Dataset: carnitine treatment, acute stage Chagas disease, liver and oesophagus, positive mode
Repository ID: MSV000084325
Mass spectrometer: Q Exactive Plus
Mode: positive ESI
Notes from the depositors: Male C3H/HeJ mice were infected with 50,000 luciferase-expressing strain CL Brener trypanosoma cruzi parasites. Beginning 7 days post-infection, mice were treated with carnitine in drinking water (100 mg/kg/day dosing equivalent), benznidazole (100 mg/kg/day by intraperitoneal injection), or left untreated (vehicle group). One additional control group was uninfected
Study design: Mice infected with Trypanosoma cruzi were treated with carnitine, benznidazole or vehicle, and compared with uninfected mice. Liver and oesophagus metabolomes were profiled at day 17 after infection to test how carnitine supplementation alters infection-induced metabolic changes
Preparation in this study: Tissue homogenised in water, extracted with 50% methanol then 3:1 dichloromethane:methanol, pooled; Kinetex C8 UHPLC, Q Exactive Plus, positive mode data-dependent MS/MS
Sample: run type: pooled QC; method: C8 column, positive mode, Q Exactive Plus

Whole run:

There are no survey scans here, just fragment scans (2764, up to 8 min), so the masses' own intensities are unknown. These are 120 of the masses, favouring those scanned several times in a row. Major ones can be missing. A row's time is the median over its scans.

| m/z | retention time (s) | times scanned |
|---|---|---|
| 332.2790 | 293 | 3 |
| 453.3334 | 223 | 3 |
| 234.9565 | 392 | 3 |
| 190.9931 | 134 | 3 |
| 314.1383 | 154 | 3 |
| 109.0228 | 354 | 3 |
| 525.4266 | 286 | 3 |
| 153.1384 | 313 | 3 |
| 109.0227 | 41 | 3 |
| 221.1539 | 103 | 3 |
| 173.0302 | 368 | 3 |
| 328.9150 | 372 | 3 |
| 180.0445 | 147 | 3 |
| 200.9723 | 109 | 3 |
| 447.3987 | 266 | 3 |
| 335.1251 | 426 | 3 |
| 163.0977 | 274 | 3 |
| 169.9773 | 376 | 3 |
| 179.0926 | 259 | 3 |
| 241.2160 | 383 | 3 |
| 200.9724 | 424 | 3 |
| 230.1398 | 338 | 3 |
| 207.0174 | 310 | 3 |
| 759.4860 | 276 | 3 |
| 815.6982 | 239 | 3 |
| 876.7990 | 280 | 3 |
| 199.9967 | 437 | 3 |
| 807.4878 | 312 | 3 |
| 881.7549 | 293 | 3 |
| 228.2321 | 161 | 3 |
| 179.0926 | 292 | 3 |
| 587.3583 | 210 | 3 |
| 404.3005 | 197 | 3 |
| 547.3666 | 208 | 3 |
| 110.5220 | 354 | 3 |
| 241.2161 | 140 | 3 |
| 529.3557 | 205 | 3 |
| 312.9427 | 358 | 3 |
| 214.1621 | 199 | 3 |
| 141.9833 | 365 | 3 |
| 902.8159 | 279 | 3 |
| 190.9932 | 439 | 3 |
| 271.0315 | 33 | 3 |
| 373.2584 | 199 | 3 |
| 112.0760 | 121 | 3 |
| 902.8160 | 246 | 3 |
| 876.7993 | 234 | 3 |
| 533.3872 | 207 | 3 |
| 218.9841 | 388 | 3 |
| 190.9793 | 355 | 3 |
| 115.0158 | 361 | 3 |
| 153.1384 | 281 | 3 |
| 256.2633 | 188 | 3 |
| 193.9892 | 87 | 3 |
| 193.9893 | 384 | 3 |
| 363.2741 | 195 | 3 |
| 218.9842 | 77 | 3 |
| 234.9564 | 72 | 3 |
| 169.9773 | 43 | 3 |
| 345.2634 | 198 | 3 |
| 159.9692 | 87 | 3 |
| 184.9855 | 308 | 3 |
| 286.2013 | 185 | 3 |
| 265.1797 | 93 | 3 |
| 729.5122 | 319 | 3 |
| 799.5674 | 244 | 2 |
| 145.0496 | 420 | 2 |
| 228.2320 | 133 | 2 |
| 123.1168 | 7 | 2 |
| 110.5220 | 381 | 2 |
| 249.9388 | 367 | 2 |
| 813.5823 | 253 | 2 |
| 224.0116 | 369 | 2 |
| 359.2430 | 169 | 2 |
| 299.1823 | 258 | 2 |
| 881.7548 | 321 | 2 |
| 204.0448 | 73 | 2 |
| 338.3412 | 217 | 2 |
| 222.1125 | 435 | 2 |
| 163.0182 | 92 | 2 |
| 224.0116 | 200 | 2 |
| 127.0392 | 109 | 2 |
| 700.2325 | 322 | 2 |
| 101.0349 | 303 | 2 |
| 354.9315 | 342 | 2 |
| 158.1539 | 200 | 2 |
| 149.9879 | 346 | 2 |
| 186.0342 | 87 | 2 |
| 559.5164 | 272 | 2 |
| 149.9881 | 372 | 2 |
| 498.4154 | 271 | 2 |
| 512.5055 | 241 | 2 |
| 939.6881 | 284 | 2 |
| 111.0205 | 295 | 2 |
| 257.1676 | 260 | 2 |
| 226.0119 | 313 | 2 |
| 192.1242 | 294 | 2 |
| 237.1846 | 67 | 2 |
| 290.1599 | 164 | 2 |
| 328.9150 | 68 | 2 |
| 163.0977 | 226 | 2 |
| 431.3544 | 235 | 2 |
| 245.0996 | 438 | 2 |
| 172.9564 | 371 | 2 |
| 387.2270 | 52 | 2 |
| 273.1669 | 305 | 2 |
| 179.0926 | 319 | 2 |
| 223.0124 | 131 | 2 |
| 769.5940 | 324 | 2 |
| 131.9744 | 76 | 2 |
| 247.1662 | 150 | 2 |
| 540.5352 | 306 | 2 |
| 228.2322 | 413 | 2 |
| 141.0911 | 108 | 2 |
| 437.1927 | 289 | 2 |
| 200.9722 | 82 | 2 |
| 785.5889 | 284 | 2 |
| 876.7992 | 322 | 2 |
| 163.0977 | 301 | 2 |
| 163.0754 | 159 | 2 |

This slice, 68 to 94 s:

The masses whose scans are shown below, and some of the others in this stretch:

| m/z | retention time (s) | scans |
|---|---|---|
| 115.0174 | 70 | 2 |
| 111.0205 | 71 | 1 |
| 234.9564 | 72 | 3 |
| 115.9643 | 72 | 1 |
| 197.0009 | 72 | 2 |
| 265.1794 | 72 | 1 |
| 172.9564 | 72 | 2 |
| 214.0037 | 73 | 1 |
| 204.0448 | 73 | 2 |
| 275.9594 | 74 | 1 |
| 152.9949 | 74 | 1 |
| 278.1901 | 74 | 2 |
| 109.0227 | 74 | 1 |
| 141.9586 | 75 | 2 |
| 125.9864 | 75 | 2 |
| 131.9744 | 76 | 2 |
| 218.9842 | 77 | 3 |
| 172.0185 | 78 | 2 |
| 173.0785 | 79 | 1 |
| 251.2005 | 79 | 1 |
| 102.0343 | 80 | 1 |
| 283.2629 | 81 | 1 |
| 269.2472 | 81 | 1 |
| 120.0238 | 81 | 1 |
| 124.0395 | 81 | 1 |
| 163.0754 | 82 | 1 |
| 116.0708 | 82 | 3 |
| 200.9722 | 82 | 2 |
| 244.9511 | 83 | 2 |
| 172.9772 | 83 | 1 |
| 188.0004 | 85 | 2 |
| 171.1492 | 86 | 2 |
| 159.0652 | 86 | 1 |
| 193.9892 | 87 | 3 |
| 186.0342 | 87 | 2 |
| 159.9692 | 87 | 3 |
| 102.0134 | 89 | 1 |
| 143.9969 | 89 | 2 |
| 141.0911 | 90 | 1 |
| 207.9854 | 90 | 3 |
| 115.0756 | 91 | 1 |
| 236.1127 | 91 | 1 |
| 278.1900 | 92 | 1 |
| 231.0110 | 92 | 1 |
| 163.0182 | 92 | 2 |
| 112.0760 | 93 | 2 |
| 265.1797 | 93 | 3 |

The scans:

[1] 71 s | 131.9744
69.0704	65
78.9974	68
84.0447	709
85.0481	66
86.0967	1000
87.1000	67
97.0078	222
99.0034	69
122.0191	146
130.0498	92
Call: Formula: undetermined. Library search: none.

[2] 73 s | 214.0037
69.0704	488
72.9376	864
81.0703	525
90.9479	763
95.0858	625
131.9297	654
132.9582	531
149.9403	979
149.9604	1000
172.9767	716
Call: Formula: undetermined. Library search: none.

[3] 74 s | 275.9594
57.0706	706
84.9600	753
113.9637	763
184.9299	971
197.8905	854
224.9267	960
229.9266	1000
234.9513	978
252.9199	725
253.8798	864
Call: Likely inorganic or metal-containing ion.

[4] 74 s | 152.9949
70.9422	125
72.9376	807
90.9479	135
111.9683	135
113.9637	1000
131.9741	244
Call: Likely inorganic or metal-containing ion.

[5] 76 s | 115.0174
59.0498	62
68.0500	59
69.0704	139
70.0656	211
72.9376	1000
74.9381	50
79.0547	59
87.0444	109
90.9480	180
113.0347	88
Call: By mass alone: 68.0500 C4H6N+. Formula: undetermined. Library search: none.

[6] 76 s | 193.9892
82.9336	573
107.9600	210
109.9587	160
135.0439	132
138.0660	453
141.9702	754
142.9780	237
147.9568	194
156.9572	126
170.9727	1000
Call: Likely inorganic or metal-containing ion.

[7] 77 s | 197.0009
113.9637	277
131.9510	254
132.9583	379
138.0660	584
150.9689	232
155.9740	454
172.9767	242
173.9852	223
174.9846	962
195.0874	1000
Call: Likely inorganic or metal-containing ion.

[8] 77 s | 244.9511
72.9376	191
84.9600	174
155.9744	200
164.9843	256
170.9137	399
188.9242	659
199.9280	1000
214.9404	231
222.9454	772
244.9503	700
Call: Likely inorganic or metal-containing ion.

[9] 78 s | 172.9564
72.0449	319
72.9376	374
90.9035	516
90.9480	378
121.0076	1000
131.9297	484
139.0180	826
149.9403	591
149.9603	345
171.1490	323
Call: Formula: undetermined. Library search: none.

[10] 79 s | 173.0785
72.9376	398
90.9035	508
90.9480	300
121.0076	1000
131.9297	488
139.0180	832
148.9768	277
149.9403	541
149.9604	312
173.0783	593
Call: Best ion formula, uncertain: C6H14NaO4+. The call may need more than this one scan. Much of the strong signal is not assigned to this ion.

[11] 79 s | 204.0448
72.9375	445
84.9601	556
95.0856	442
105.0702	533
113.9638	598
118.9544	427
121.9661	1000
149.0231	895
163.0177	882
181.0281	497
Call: Formula: undetermined. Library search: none.

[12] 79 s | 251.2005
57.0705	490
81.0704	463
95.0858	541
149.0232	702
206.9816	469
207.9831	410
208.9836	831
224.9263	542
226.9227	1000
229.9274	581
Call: Best ion formula, uncertain: C16H27O2+. Much of the strong signal is not assigned to this ion.

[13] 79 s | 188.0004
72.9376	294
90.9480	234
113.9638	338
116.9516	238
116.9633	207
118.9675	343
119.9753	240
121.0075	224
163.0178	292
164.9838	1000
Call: Likely inorganic or metal-containing ion.

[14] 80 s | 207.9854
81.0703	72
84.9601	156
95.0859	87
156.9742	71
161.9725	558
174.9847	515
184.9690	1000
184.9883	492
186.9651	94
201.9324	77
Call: Formula: undetermined. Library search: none.

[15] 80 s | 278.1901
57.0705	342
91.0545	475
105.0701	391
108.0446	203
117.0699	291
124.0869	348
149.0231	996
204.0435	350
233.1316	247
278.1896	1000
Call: The ion is C20H24N+.

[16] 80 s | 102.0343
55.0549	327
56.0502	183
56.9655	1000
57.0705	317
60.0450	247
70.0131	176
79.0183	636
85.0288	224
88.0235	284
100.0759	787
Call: Formula: undetermined. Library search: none.

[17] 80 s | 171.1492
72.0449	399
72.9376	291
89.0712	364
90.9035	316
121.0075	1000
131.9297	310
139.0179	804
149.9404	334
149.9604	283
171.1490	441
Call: Best ion formula, uncertain: C9H19N2O+. A better scan would help confirm this. Much of the strong signal is not assigned to this ion.

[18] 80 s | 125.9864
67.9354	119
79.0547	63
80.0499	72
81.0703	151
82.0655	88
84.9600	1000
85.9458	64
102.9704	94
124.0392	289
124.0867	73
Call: Formula: undetermined. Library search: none.

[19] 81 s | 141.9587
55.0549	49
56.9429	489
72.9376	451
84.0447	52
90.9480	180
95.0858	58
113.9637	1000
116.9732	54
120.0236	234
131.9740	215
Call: Reads as iron adduct ion (FeC3H4NO2+).

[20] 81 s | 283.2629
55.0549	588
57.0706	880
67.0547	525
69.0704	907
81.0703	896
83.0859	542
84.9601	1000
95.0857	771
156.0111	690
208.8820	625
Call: The ion is C18H35O2+. Likely class: Fatty Acyls.
Peak assignments: 95.0857 C7H11+; 83.0859 C6H11+; 81.0703 C6H9+; 69.0704 C5H9+; 67.0547 C5H7+; 57.0706 C4H9+; 55.0549 C4H7+

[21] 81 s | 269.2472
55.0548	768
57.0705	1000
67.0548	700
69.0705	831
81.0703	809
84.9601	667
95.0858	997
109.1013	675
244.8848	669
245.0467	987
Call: Ion C17H33O2+, likely [M+H]+ of C17H32O2; structure open.

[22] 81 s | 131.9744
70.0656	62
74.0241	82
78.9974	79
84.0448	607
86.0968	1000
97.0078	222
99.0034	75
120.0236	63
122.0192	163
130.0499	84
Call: Formula: undetermined. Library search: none.

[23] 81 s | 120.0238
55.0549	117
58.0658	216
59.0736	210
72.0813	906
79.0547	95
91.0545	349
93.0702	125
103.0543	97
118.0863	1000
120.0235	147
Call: By mass alone: 55.0549 C4H7+. Formula: undetermined. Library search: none.

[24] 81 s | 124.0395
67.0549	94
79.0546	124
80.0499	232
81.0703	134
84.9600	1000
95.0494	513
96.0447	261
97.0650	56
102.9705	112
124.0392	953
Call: Best ion formula, uncertain: C6H6NO2+.

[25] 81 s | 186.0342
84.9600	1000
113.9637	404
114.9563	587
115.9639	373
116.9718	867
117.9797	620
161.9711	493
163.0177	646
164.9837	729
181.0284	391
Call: Formula: undetermined. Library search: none.

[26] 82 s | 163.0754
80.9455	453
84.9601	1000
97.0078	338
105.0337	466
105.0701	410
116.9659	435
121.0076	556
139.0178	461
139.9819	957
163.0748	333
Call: Best ion formula, uncertain: C10H11O2+. Much of the strong signal is not assigned to this ion.

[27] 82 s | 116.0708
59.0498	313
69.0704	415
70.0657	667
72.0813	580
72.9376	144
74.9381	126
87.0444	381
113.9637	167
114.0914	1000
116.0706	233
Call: Ion C5H10NO2+, likely [M+H]+ of C5H9NO2; structure open.
Peak assignments: 116.0706 C5H10NO2+ precursor; 87.0444 C4H7O2+ (CH3N lost); 72.0813 C4H10N+ (CO2 lost); 70.0657 C4H8N+ (CH2O2 lost); 59.0498 C3H7O+ (C2H3NO lost)
Structure candidates for C5H9NO2 [M+H]+, most likely first: Allylglycine, C=CCC(N)C(=O)O: 0.06; Proline, O=C(O)C1CCCN1: 0.06; other: 0.88

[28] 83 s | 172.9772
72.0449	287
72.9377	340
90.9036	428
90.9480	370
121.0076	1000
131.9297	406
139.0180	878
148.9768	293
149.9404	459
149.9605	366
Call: Formula: undetermined. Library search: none.

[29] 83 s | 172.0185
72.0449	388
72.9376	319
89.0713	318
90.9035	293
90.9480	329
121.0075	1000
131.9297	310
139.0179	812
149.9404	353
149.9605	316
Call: By mass alone: 72.0449 C3H6NO+. Formula: undetermined. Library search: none.

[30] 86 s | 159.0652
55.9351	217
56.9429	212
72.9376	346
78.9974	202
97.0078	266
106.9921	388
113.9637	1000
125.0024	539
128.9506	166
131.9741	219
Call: Best ion formula, uncertain: C7H11O4+. The call may need more than this one scan. Much of the strong signal is not assigned to this ion.

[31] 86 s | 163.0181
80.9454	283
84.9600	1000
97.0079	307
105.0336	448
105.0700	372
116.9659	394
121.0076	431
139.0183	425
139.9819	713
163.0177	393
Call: Neutral losses: C2H2O to 121.0076. Formula: undetermined. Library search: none.

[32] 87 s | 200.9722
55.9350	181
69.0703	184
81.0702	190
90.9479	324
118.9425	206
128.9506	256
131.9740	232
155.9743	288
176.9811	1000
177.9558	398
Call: Likely inorganic or metal-containing ion.

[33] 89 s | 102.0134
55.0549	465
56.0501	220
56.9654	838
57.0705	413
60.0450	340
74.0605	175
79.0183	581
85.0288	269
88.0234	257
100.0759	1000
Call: Formula: undetermined. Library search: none.

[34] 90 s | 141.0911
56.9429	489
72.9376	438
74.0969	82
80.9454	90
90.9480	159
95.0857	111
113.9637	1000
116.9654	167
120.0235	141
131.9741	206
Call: Likely inorganic or metal-containing ion.

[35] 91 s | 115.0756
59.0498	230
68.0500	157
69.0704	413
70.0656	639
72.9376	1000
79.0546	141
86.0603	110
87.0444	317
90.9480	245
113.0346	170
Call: Neutral losses: C2H4 to 87.0444, 2 H2O to 79.0546, CH2O2 to 69.0704. By mass alone: 87.0444 C4H7O2+, 86.0603 C4H8NO+, 70.0656 C4H8N+, 69.0704 C5H9+, 68.0500 C4H6N+, 59.0498 C3H7O+. Possible markers: 70.0656 (proline immonium). Formula: undetermined. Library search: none.

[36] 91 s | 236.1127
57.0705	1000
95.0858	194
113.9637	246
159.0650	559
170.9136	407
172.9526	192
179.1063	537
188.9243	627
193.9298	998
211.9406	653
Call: Best ion formula, uncertain: C9H18NO6+.

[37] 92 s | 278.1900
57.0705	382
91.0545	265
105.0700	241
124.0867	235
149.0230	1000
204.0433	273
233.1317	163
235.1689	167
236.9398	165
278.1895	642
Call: The ion is C20H24N+.

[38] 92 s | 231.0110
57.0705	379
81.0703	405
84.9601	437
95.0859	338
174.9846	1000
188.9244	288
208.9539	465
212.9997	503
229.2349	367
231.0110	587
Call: Neutral losses: H2O to 212.9997. Formula: undetermined. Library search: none.

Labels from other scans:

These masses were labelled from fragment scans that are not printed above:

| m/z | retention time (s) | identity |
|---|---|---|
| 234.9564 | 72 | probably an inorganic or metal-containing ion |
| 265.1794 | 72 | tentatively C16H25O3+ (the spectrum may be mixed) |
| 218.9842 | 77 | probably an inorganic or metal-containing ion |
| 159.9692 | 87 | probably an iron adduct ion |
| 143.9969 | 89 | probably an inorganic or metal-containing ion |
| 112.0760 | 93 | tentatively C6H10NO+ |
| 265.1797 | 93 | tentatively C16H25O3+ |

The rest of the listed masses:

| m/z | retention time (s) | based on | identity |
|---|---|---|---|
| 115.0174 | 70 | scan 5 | unassigned |
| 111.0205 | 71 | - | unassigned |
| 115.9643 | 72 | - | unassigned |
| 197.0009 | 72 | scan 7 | probably an inorganic or metal-containing ion |
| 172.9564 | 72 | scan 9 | unassigned |
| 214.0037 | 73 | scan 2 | unassigned |
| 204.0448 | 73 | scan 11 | unassigned |
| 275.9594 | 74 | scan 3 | probably an inorganic or metal-containing ion |
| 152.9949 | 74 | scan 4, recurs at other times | probably an inorganic or metal-containing ion (perhaps background, or a peak's tail) |
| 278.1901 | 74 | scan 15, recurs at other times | probably C20H24N+ (perhaps background, or a peak's tail) |
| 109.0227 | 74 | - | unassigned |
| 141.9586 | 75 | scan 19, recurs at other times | probably an iron adduct ion (perhaps background, or a peak's tail) |
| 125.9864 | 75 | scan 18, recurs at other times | unassigned (perhaps background, or a peak's tail) |
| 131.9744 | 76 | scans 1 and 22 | unassigned |
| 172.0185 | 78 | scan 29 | unassigned |
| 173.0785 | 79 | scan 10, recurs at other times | tentatively C6H14NaO4+ (the spectrum may be mixed) (perhaps background, or a peak's tail) |
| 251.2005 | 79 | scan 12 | tentatively C16H27O2+ (the spectrum may be mixed) |
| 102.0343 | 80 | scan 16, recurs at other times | unassigned (perhaps background, or a peak's tail) |
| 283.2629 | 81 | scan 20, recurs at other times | C18H35O2+ (perhaps background, or a peak's tail) |
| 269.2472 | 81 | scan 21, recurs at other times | probably C17H32O2 [M+H]+ (perhaps background, or a peak's tail) |
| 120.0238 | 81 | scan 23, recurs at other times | unassigned (perhaps background, or a peak's tail) |
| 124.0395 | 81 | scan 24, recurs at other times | tentatively C6H6NO2+ (perhaps background, or a peak's tail) |
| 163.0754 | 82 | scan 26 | tentatively C10H11O2+ (the spectrum may be mixed) |
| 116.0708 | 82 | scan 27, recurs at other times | probably C5H9NO2 [M+H]+ (perhaps background, or a peak's tail) |
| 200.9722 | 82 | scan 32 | probably an inorganic or metal-containing ion |
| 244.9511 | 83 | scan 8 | probably an inorganic or metal-containing ion |
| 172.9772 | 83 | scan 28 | unassigned |
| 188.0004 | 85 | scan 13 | probably an inorganic or metal-containing ion |
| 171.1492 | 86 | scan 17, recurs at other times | tentatively C9H19N2O+ (the spectrum may be mixed) (perhaps background, or a peak's tail) |
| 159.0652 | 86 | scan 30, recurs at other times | tentatively C7H11O4+ (the spectrum may be mixed) (perhaps background, or a peak's tail) |
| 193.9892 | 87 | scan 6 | probably an inorganic or metal-containing ion |
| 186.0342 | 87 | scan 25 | unassigned |
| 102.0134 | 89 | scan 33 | unassigned |
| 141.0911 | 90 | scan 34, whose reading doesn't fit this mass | unassigned |
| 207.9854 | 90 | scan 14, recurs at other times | unassigned (perhaps background, or a peak's tail) |
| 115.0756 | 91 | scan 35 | unassigned |
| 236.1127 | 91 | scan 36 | tentatively C9H18NO6+ |
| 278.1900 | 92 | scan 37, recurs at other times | probably C20H24N+ (perhaps background, or a peak's tail) |
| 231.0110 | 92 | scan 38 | unassigned |
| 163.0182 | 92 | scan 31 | unassigned |